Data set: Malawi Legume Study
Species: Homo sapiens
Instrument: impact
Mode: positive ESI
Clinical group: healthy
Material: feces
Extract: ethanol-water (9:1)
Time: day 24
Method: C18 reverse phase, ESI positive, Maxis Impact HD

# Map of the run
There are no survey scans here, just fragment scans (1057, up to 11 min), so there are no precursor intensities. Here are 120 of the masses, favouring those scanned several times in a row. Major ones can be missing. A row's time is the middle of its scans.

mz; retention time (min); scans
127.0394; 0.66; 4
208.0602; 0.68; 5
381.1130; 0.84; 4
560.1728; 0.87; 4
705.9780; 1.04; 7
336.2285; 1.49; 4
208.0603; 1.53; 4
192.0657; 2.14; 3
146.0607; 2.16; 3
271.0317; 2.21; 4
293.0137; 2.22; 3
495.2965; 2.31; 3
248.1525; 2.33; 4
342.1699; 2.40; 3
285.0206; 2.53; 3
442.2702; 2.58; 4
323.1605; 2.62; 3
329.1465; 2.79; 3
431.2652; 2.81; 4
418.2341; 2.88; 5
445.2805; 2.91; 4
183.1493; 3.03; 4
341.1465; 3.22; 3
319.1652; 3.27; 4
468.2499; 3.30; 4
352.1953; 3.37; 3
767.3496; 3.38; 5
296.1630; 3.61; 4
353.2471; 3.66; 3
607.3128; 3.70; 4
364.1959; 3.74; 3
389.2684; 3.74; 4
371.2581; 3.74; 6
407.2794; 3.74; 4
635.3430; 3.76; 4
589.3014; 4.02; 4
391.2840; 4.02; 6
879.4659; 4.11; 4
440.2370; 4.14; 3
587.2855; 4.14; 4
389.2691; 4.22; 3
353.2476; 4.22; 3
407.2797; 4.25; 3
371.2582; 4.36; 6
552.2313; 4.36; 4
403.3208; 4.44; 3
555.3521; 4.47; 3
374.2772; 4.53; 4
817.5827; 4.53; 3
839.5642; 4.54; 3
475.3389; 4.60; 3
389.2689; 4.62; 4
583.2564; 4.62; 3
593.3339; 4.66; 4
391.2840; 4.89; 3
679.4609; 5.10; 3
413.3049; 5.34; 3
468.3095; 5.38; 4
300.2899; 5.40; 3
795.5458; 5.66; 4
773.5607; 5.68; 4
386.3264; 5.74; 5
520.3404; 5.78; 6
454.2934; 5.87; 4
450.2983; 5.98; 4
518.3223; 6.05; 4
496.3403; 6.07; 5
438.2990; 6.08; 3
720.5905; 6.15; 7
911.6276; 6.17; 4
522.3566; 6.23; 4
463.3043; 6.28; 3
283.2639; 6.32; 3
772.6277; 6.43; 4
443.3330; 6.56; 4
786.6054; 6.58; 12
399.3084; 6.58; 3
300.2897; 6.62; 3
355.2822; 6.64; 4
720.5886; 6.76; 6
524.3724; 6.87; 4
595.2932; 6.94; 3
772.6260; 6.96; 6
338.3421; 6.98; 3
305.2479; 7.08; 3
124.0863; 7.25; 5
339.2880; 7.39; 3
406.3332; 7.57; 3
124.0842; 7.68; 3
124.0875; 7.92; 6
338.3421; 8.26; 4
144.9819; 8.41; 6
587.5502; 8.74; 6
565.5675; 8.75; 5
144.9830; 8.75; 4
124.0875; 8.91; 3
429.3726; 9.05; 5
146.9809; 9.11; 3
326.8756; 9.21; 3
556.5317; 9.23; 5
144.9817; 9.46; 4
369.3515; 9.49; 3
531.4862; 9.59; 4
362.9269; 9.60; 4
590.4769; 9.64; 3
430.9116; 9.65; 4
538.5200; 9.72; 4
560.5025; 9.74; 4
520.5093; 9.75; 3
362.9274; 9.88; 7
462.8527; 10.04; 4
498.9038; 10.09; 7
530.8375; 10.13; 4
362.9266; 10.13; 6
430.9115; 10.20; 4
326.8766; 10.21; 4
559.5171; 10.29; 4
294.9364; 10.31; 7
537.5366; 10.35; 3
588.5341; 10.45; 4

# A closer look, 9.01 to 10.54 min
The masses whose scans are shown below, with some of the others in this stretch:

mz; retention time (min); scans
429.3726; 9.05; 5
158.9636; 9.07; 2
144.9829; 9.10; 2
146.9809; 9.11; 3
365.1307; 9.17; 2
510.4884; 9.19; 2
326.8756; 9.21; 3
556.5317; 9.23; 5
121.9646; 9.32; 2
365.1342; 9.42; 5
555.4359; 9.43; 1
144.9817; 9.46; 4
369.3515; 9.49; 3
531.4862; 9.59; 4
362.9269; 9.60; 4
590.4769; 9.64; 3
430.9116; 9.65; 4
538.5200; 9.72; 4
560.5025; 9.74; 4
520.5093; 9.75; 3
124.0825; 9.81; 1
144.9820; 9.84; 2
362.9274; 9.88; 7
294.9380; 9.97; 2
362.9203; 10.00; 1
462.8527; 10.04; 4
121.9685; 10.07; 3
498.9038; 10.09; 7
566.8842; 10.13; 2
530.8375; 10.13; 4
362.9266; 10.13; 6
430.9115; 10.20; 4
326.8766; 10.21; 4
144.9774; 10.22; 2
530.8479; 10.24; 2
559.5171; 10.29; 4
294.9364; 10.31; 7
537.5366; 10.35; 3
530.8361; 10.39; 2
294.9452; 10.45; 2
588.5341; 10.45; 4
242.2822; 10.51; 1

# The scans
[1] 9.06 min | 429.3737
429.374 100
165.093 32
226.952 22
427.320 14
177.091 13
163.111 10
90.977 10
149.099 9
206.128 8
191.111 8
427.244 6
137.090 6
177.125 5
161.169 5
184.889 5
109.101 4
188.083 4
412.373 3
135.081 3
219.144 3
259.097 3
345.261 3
Best ion formula, uncertain: C29H49O2+.

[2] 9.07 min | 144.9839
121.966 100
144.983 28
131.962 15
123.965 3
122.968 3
Best ion formula, uncertain: C5H2N2NaS+. A better scan would help confirm this. Much of the strong signal is not assigned to this ion.

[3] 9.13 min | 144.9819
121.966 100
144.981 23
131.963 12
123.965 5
Reads as inorganic or metal-containing ion. Estimated probability 0.80.

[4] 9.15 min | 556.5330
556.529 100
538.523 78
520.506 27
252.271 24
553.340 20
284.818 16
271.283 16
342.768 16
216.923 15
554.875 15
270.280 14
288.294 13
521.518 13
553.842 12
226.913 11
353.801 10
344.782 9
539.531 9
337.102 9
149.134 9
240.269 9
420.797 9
Precursor loses H2O to 538.523. Tentatively the lipid Cer 34:0;O3 (C34H69NO4, [M+H]+).

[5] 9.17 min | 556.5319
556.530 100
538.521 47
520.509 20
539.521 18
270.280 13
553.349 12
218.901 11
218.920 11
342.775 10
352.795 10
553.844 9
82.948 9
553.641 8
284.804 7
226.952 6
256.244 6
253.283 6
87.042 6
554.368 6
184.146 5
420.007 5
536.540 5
Precursor loses H2O to 538.521, 2 H2O to 520.509. Best ion formula, uncertain: C34H70NO4+.

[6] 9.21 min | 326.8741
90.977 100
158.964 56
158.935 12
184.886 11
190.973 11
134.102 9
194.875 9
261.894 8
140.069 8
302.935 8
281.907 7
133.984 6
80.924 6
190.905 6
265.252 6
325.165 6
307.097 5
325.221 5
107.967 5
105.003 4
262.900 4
Reads as inorganic or metal-containing ion. Estimated probability 0.80.

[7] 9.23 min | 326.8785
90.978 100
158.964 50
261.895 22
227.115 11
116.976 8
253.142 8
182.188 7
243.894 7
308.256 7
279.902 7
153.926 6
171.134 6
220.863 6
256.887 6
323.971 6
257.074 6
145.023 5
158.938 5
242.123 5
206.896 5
Probably not a sample metabolite as such: salt cluster ion, C2H6O6Cl2Na4K+. Estimated probability 0.97.

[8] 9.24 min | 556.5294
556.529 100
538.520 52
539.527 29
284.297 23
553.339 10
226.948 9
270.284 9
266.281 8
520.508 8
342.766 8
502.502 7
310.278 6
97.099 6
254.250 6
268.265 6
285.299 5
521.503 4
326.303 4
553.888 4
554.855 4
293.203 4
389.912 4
Precursor loses H2O to 538.520, 2 H2O to 520.508. Tentatively the lipid Cer 34:0;O3 (C34H69NO4, [M+H]+). Estimated probability 0.58.

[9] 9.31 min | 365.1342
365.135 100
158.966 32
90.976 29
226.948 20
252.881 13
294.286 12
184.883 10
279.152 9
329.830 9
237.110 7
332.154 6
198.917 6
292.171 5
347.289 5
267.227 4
Best ion formula, uncertain: C20H22NaO5+. A better scan would help confirm this. Much of the strong signal is not assigned to this ion.

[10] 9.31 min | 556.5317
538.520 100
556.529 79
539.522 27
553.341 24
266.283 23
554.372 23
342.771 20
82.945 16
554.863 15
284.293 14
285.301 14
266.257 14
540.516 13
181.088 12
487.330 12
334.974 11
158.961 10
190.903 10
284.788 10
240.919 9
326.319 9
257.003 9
Precursor loses H2O to 538.520. Probably Cer 34:0;O3, C34H69NO4, as [M+H]+.

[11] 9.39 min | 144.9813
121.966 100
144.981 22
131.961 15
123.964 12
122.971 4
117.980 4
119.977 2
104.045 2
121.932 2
Reads as inorganic or metal-containing ion. Estimated probability 0.80.

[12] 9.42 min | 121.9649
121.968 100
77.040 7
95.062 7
Reads as inorganic or metal-containing ion. A better scan would help confirm this. Estimated probability 0.60.

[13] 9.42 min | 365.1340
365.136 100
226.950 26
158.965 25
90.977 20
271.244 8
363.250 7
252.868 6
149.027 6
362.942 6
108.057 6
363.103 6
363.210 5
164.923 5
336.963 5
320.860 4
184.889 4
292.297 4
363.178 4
Best ion formula, uncertain: C20H22NaO5+. A better scan would help confirm this.

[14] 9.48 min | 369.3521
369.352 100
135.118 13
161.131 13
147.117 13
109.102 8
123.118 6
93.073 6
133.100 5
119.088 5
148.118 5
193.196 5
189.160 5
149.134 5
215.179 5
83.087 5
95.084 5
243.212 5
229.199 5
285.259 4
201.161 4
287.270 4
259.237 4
The ion is C27H45+.

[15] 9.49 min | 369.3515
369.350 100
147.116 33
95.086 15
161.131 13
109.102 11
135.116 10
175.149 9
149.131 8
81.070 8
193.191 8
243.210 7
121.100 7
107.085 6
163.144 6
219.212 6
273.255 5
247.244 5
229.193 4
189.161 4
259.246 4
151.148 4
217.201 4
[M+H-2H2O]+ of C27H48O2; a weak lead is 5-beta-cholestan-3-beta,6-beta-diol, CC(C)CCCC(C)C1CCC2C3CC(O)C4CC(O)CCC4(C)C3CCC12C or something close to it. Estimated probability 0.65. Class: Steroids and steroid derivatives.

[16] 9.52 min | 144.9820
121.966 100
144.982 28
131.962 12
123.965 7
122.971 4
Reads as inorganic or metal-containing ion. Estimated probability 0.80.

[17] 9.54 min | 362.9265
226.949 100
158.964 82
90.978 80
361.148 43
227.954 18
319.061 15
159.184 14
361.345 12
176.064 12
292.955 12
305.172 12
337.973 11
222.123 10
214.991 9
Reads as salt cluster ion. Estimated probability 0.80.

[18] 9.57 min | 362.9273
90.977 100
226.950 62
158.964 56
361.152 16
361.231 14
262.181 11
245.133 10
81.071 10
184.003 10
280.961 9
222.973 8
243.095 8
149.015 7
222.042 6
Reads as salt cluster ion. Estimated probability 0.80.

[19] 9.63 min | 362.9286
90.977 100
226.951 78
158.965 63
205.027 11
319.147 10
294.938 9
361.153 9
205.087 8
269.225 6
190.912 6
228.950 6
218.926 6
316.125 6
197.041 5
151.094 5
Reads as salt cluster ion. Estimated probability 0.80.

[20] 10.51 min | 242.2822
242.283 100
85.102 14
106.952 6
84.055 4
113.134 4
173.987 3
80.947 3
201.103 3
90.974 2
Best ion formula, uncertain: C16H36N+. A better scan would help confirm this.

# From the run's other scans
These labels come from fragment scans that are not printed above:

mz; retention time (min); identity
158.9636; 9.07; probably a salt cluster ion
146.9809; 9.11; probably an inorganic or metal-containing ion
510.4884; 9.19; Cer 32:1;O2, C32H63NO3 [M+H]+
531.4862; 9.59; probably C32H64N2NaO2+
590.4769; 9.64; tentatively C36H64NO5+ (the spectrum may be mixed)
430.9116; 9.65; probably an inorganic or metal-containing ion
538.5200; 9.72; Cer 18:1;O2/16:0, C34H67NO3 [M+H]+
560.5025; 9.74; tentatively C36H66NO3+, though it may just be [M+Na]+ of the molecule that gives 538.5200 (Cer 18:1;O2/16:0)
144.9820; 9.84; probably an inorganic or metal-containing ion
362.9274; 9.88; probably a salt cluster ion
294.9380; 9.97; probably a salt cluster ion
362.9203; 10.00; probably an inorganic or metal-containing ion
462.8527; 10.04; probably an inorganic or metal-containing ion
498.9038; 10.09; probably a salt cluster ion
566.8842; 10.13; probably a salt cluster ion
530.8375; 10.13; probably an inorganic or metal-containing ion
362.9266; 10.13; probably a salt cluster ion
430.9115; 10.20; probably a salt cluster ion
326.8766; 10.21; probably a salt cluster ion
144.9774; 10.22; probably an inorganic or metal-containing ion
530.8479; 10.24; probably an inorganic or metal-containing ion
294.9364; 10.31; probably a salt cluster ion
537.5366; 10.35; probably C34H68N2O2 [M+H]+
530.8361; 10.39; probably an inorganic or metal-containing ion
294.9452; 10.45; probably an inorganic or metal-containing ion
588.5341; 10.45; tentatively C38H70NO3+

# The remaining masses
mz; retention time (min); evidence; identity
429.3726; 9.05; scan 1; tentatively C29H49O2+
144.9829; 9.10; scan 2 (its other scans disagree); tentatively C5H2N2NaS+ (the spectrum may be mixed)
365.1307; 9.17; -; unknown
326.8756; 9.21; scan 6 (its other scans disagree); probably an inorganic or metal-containing ion
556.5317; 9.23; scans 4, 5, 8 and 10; likely Cer 34:0;O3, C34H69NO4 [M+H]+
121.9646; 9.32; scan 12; probably an inorganic or metal-containing ion
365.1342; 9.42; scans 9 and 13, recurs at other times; tentatively C20H22NaO5+ (the spectrum may be mixed) (perhaps background, or a peak's tail)
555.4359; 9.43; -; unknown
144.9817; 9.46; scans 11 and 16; probably an inorganic or metal-containing ion
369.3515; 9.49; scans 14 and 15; tentatively 5-beta-cholestan-3-beta,6-beta-diol or an isomer, C27H48O2 [M+H-2H2O]+
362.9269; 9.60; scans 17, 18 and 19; probably a salt cluster ion
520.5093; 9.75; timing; probably [M+H-H2O]+ of the molecule that gives 538.5200 (Cer 18:1;O2/16:0)
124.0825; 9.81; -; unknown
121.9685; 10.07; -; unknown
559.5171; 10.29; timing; probably [M+Na]+ of the molecule that gives 537.5366 (C34H68N2O2)
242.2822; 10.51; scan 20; tentatively C16H36N+

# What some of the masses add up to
- At 9.72 min, 2 masses probably come from one molecule, Cer 18:1;O2/16:0 (C34H67NO3): 538.5200 [M+H]+ and 520.5093 [M+H-H2O]+.
- At 10.35 min, 2 masses probably come from one molecule, C34H68N2O2: 537.5366 [M+H]+ and 559.5171 [M+Na]+.